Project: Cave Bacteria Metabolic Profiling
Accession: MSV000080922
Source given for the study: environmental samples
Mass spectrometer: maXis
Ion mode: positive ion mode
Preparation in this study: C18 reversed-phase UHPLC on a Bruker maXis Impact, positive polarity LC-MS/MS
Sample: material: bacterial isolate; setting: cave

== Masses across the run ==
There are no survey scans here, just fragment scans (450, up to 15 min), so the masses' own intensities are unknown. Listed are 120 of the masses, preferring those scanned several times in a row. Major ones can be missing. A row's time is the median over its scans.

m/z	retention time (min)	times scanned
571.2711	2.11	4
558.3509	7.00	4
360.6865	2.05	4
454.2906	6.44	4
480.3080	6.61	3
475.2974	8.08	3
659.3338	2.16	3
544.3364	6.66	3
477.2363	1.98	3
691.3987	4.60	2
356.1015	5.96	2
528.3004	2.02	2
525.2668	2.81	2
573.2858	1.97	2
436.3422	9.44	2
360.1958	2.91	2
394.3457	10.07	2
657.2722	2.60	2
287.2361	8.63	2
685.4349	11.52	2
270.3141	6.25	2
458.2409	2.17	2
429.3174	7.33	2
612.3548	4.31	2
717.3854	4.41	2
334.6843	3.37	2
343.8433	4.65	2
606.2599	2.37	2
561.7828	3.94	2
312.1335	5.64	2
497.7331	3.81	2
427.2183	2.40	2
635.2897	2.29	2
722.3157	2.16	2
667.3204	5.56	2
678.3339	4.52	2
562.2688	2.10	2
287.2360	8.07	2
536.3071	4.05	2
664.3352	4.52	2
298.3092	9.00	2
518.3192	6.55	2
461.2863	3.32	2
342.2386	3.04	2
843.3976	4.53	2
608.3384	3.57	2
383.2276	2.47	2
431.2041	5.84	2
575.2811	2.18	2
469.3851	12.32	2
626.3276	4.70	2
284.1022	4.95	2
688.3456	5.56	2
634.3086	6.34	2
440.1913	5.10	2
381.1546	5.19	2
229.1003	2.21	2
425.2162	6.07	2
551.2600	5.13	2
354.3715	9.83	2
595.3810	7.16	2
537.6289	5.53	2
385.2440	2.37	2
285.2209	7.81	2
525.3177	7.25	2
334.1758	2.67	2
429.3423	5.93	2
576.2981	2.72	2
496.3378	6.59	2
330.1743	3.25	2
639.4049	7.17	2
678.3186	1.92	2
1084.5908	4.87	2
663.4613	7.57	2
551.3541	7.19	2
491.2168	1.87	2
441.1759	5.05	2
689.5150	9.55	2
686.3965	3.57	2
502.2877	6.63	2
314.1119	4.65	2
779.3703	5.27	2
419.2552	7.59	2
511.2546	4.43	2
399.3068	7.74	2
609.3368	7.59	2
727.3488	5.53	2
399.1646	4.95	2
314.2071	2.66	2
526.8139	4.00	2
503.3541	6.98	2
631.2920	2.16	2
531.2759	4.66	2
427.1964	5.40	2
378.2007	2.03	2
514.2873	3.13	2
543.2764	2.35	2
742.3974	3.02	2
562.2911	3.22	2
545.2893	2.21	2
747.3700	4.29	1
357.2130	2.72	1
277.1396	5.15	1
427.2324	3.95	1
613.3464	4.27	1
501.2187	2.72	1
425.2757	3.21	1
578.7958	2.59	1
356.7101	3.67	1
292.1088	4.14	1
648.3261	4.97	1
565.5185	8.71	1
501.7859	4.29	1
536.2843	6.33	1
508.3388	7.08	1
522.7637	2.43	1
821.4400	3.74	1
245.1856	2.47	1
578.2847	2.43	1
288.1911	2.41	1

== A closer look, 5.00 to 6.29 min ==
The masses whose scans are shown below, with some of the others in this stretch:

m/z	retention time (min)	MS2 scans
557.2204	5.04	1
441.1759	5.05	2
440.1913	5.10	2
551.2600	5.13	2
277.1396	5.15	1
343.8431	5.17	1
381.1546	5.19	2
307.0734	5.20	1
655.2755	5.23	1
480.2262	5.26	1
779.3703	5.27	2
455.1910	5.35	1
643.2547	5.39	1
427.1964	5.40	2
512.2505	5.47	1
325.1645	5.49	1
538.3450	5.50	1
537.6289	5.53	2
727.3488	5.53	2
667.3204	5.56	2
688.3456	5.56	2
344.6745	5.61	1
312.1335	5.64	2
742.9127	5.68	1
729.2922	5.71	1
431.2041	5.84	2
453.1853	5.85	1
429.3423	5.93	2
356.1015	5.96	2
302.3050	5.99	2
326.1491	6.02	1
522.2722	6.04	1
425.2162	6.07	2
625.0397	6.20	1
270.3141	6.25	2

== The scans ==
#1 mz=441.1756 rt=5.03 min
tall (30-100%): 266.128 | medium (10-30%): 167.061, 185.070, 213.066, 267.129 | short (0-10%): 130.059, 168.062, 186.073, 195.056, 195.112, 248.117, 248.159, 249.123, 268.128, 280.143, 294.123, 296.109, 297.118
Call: Likely formula C22H24N4O6 ([M+H]+, ion C22H25N4O6+). Likely class: Carboxylic acids and derivatives.
Candidates for C22H24N4O6 [M+H]+, with the chance of each: 22% CC(C)C(NC(=O)c1cc2c(cn1)[nH]c1ccccc12)C(=O)NC(CCC(=O)O)C(=O)O (in silico); 78% other
Peak formulas, by exact mass: m/z 167.061 C11H7N2+; m/z 185.070 C11H9N2O+; m/z 195.056 C12H7N2O+; m/z 195.112 C10H15N2O2+; m/z 213.066 C12H9N2O2+; m/z 248.117 C16H14N3+; m/z 249.123 C13H17N2O3+; m/z 266.128 C16H16N3O+; m/z 280.143 C17H18N3O+; m/z 294.123 C17H16N3O2+; m/z 296.109 C21H14NO+

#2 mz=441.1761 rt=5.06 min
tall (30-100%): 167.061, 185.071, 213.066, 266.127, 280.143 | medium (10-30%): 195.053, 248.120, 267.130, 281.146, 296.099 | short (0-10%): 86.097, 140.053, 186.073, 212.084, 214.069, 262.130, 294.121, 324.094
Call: Likely formula C22H24N4O6 ([M+H]+, ion C22H25N4O6+). Likely class: Carboxylic acids and derivatives.
Candidates for C22H24N4O6 [M+H]+, with the chance of each: 22% CC(C)C(NC(=O)c1cc2c(cn1)[nH]c1ccccc12)C(=O)NC(CCC(=O)O)C(=O)O (in silico); 78% other
Peak formulas, by exact mass: m/z 86.097 C5H12N+; m/z 167.061 C11H7N2+; m/z 185.071 C11H9N2O+; m/z 213.066 C12H9N2O2+; m/z 248.120 C16H14N3+; m/z 280.143 C17H18N3O+

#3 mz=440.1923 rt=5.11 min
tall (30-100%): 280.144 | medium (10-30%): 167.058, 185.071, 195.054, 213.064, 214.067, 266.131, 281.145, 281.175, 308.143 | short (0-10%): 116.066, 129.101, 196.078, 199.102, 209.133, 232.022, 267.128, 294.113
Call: Likely formula C22H25N5O5 ([M+H]+, ion C22H26N5O5+). A better scan would help confirm this.
Candidates for C22H25N5O5 [M+H]+, with the chance of each: 13% CC(C)CC(NC(=O)c1cc2c(cn1)[nH]c1ccccc12)C(=O)NC(CC(N)=O)C(=O)O (in silico); 87% other
Peak formulas, by exact mass: m/z 129.101 C6H13N2O+; m/z 185.071 C11H9N2O+; m/z 196.078 C13H10NO+; m/z 199.102 C4H15N4O5+; m/z 209.133 C16H17+; m/z 232.022 C11H6NO5+; m/z 266.131 C16H16N3O+; m/z 294.113 C18H16NO3+; m/z 308.143 C18H18N3O2+

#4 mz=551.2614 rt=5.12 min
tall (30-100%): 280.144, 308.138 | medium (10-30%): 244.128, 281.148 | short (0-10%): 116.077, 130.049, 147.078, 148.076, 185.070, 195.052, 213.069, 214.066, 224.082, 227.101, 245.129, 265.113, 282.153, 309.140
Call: Likely formula C28H34N6O6 ([M+H]+, ion C28H35N6O6+). Likely class: Carboxylic acids and derivatives.
Peak formulas, by exact mass: m/z 185.070 C11H9N2O+; m/z 195.052 C7H7N4O3+; m/z 213.069 C17H9+; m/z 280.144 C17H18N3O+

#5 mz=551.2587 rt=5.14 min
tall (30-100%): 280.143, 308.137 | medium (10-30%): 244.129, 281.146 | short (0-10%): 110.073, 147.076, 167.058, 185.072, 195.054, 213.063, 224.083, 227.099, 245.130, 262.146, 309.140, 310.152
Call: Likely formula C28H34N6O6 ([M+H]+, ion C28H35N6O6+). Likely class: Carboxylic acids and derivatives.
Peak formulas, by exact mass: m/z 147.076 C5H11N2O3+; m/z 185.072 C11H9N2O+; m/z 195.054 C12H7N2O+; m/z 213.063 C7H9N4O4+; m/z 227.099 C5H15N4O6+; m/z 244.129 C10H18N3O4+

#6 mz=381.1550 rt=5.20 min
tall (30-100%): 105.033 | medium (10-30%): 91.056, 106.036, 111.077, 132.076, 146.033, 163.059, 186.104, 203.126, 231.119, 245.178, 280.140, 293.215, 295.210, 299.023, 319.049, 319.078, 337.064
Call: Tentative formulas, best first: C20H21N4O4+ 0.09.

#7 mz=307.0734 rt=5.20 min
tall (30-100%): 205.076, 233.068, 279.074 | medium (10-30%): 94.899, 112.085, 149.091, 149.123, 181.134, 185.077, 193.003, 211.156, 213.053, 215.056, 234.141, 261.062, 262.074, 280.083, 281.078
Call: Ion formula probably C17H11N2O4+. Some main peaks are unassigned, so the spectrum may be mixed.

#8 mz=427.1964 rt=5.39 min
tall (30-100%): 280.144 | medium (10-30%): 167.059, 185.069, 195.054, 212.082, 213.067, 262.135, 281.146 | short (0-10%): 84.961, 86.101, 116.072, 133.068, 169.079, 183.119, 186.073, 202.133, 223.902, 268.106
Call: Likely formula C22H26N4O5 ([M+H]+, ion C22H27N4O5+). Likely class: Carboxylic acids and derivatives.
Peak formulas, by exact mass: m/z 116.072 C5H10NO2+; m/z 167.059 C11H7N2+; m/z 185.069 C11H9N2O+; m/z 195.054 C12H7N2O+; m/z 202.133 C12H16N3+; m/z 212.082 C12H10N3O+; m/z 213.067 C12H9N2O2+; m/z 262.135 C17H16N3+; m/z 280.144 C17H18N3O+

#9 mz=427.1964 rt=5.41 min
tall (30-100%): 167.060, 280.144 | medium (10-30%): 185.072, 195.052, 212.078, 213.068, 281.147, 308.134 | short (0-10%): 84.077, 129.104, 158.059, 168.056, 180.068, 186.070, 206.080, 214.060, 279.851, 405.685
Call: Ion formula probably C22H27N4O5+.
Candidates for C22H26N4O5 [M+H]+, with the chance of each: 7% CC(C)CC(NC(=O)c1cc2c(cn1)[nH]c1ccccc12)C(=O)NC(C(=O)O)C(C)O; 7% CCC(C)C(NC(=O)c1cc2c(cn1)[nH]c1ccccc12)C(=O)NC(C(=O)O)C(C)O; 86% other
Peak formulas, by exact mass: m/z 129.104 C6H13N2O+; m/z 167.060 C11H7N2+; m/z 168.056 C10H6N3+; m/z 185.072 C11H9N2O+; m/z 195.052 C7H7N4O3+; m/z 214.060 C11H8N3O2+; m/z 280.144 C17H18N3O+

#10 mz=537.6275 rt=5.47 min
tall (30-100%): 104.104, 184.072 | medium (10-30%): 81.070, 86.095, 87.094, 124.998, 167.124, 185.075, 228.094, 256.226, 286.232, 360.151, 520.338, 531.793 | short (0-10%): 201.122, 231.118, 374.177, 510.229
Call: Low-mass fragments fit 86.095 C5H12N+, 81.070 C6H9+.

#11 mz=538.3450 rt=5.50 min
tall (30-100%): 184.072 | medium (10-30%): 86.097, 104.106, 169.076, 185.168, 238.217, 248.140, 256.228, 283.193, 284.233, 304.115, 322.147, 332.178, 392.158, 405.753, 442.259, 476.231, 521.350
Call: Low-mass fragments fit 104.106 C5H14NO+, 86.097 C5H12N+. Commonly read as 104.106 (choline), though other structures fit.

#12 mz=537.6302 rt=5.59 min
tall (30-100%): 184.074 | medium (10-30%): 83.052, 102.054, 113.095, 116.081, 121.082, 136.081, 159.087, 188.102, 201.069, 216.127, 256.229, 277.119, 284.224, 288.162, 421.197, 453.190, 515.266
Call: Low-mass fragments fit 102.054 C4H8NO2+.

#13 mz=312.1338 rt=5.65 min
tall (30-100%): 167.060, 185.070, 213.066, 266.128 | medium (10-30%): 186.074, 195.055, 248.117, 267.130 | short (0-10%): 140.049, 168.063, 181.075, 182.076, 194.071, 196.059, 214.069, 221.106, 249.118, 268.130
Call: Tentatively CC(C)C(NC(=O)c1cc2c(cn1)[nH]c1ccccc12)C(=O)O (C17H17N3O3, [M+H]+).
Candidates for C17H17N3O3 [M+H]+, with the chance of each: 58% CC(C)C(NC(=O)c1cc2c(cn1)[nH]c1ccccc12)C(=O)O; 5% CC(C)C(NC(=O)c1nccc2c1[nH]c1ccccc12)C(=O)O (in silico); 37% other
Peak formulas, by exact mass: m/z 140.049 C10H6N+; m/z 167.060 C11H7N2+; m/z 181.075 C12H9N2+; m/z 185.070 C11H9N2O+; m/z 194.071 C12H8N3+; m/z 195.055 C12H7N2O+; m/z 213.066 C12H9N2O2+ loss of C5H9NO; m/z 248.117 C16H14N3+ loss of CH2O2 + H2O; m/z 266.128 C16H16N3O+ loss of CH2O2

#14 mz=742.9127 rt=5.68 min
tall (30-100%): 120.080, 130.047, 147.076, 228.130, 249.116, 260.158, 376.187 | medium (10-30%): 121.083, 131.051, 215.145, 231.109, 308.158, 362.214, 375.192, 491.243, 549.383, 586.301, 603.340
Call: No confident match or formula.

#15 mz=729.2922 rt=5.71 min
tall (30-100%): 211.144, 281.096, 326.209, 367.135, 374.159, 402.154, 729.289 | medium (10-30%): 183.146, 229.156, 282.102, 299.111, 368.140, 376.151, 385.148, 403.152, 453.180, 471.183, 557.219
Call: Likely formula C32H50O17 ([M+Na]+, ion C32H50NaO17+). Likely class: Carboxylic acids and derivatives. A better scan would help confirm this.
Candidates for C32H50O17 [M+Na]+, with the chance of each: 19% CC(O)CC(=O)OC(C)CC(=O)OC(C)CC(=O)OC(C)CC(=O)OC(C)CC(=O)OC(C)CC(=O)OC(C)CC(=O)OC(C)CC(=O)O (in silico); 81% other
Peak formulas, by exact mass: m/z 229.156 C14H22NaO+; m/z 729.289 precursor

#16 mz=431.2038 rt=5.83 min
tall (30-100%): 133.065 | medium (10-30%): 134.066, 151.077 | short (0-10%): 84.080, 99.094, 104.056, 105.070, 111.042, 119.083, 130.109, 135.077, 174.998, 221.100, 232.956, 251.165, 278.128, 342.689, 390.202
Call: Ion formula probably C24H31O7+. A better scan would help confirm this.
Peak formulas, by exact mass: m/z 105.070 C8H9+; m/z 111.042 C6H7O2+; m/z 133.065 C9H9O+; m/z 151.077 C9H11O2+

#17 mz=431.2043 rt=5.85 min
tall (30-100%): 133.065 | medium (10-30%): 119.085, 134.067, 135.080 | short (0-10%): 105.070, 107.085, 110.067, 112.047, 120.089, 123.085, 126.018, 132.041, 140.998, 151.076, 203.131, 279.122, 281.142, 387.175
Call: Ion formula probably C24H31O7+.
Peak formulas, by exact mass: m/z 105.070 C8H9+; m/z 107.085 C8H11+; m/z 119.085 C9H11+; m/z 133.065 C9H9O+; m/z 135.080 C9H11O+; m/z 151.076 C9H11O2+; m/z 279.122 C15H19O5+

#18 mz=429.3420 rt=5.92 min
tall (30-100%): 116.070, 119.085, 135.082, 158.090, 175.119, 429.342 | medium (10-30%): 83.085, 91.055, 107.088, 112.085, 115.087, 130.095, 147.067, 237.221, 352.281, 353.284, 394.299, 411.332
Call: Ion formula probably C22H45N4O4+.
Peak formulas, by exact mass: m/z 83.085 C6H11+; m/z 91.055 C7H7+; m/z 112.085 C5H10N3+; m/z 115.087 C5H11N2O+; m/z 116.070 C5H10NO2+; m/z 119.085 C9H11+; m/z 135.082 C9H11O+; m/z 175.119 C6H15N4O2+; m/z 237.221 C16H29O+; m/z 352.281 C21H38NO3+ loss of CH7N3O; m/z 411.332 C22H43N4O3+ loss of H2O; m/z 429.342 precursor

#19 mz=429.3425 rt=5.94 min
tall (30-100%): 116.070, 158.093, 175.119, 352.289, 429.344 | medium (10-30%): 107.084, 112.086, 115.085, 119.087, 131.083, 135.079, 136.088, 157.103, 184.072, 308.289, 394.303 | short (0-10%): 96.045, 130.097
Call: Ion formula C22H45N4O4+; adduct and structure open.
Peak formulas, by exact mass: m/z 96.045 C5H6NO+; m/z 107.084 C8H11+; m/z 112.086 C5H10N3+; m/z 115.085 C5H11N2O+; m/z 116.070 C5H10NO2+; m/z 119.087 C9H11+; m/z 130.097 C5H12N3O+; m/z 131.083 C5H11N2O2+; m/z 136.088 C7H10N3+; m/z 157.103 C12H13+; m/z 158.093 C6H12N3O2+; m/z 175.119 C6H15N4O2+; m/z 184.072 C7H10N3O3+; m/z 352.289 C21H38NO3+ loss of CH7N3O; m/z 394.303 C22H40N3O3+ loss of H2O + NH3; m/z 429.344 precursor

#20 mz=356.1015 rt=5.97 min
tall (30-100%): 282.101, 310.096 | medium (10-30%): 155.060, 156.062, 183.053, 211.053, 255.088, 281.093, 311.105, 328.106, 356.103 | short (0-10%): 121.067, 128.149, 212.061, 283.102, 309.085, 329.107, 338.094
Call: Likely formula C21H13N3O3 ([M+H]+, ion C21H14N3O3+).
Candidates for C21H13N3O3 [M+H]+, with the chance of each: 43% Pityriacitrin B, O=C(O)c1cc2c([nH]c3ccccc32)c(C(=O)c2c[nH]c3ccccc23)n1; 10% O=C(O)c1cc2c([nH]c3ccccc32)c(=O)c(-c2c[nH]c3ccccc23)n1; 47% other
Peak formulas, by exact mass: m/z 155.060 C10H7N2+; m/z 183.053 C11H7N2O+; m/z 282.101 C19H12N3+ loss of C2H2O3; m/z 310.096 C20H12N3O+ loss of CH2O2; m/z 328.106 C20H14N3O2+ loss of CO; m/z 338.094 C21H12N3O2+ loss of H2O; m/z 356.103 precursor

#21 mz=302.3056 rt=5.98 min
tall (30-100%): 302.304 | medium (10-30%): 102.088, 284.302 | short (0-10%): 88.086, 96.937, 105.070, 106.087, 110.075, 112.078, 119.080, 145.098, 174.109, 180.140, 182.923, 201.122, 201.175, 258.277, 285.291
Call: Ion formula probably C18H40NO2+.

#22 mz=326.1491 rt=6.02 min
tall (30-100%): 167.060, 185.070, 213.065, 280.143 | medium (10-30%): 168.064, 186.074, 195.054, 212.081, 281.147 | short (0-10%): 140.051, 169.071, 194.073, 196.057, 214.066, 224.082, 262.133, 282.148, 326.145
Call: Likely formula C18H19N3O3 ([M+H]+, ion C18H20N3O3+).
Candidates for C18H19N3O3 [M+H]+, with the chance of each: 12% CCC(C)C(NC(=O)c1cc2c(cn1)[nH]c1ccccc12)C(=O)O; 9% CCC(C)C(NC(=O)c1nccc2c1[nH]c1ccccc12)C(=O)O (in silico); 5% CC(C)CC(NC(=O)c1cc2c(cn1)[nH]c1ccccc12)C(=O)O; 74% other
Peak formulas, by exact mass: m/z 140.051 C10H6N+; m/z 167.060 C11H7N2+; m/z 185.070 C11H9N2O+; m/z 195.054 C12H7N2O+; m/z 212.081 C12H10N3O+; m/z 213.065 C12H9N2O2+; m/z 262.133 C17H16N3+ loss of CH2O2 + H2O; m/z 280.143 C17H18N3O+ loss of CH2O2

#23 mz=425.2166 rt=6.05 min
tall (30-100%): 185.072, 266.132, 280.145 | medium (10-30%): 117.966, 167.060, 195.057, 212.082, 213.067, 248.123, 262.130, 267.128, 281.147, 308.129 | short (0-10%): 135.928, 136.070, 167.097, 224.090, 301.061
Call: Likely formula C23H28N4O4 ([M+H]+, ion C23H29N4O4+). Likely class: Carboxylic acids and derivatives. A better scan would help confirm this.
Candidates for C23H28N4O4 [M+H]+, with the chance of each: 20% CC(C)CC(NC(=O)c1cc2c(cn1)[nH]c1ccccc12)C(=O)NC(C(=O)O)C(C)C; 17% CCC(C)C(NC(=O)c1cc2c(cn1)[nH]c1ccccc12)C(=O)NC(C(=O)O)C(C)C; 63% other
Peak formulas, by exact mass: m/z 136.070 C3H10N3O3+; m/z 167.060 C11H7N2+; m/z 185.072 C11H9N2O+; m/z 195.057 C12H7N2O+; m/z 212.082 C12H10N3O+; m/z 213.067 C12H9N2O2+; m/z 224.090 C11H14NO4+; m/z 266.132 C16H16N3O+; m/z 280.145 C17H18N3O+; m/z 308.129 C19H18NO3+

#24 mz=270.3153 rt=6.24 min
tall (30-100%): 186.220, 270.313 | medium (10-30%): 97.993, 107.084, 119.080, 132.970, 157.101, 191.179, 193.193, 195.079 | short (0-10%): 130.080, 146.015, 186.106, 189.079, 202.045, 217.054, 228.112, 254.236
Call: Ion formula probably C18H40N+.

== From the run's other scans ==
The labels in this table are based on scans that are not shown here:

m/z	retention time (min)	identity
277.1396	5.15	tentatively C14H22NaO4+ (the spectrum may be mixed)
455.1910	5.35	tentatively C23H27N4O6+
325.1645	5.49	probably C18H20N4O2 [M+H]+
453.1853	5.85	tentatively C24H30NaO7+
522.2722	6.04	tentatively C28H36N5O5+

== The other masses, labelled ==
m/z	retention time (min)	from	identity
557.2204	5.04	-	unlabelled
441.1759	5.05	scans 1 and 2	probably C22H24N4O6 [M+H]+
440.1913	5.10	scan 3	probably C22H25N5O5 [M+H]+
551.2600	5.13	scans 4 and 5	probably C28H34N6O6 [M+H]+
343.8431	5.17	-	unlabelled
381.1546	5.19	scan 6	unlabelled
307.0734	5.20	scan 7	tentatively C17H11N2O4+ (the spectrum may be mixed)
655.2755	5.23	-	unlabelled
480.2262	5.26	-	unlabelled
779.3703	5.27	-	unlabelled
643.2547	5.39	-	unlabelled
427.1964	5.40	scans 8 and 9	probably C22H26N4O5 [M+H]+
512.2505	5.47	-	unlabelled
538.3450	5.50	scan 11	unlabelled
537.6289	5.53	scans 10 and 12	unlabelled
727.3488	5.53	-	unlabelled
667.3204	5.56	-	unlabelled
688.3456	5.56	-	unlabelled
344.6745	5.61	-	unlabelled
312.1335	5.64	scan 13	tentatively CC(C)C(NC(=O)c1cc2c(cn1)[nH]c1ccccc12)C(=O)O, C17H17N3O3 [M+H]+
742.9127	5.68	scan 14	unlabelled
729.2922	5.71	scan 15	probably C32H50O17 [M+Na]+
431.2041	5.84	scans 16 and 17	tentatively C24H31O7+
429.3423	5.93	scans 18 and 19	tentatively C22H45N4O4+
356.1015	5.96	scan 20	probably C21H13N3O3 [M+H]+
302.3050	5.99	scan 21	tentatively C18H40NO2+
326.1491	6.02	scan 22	probably C18H19N3O3 [M+H]+
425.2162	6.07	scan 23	probably C23H28N4O4 [M+H]+
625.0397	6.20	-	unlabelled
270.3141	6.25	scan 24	tentatively C18H40N+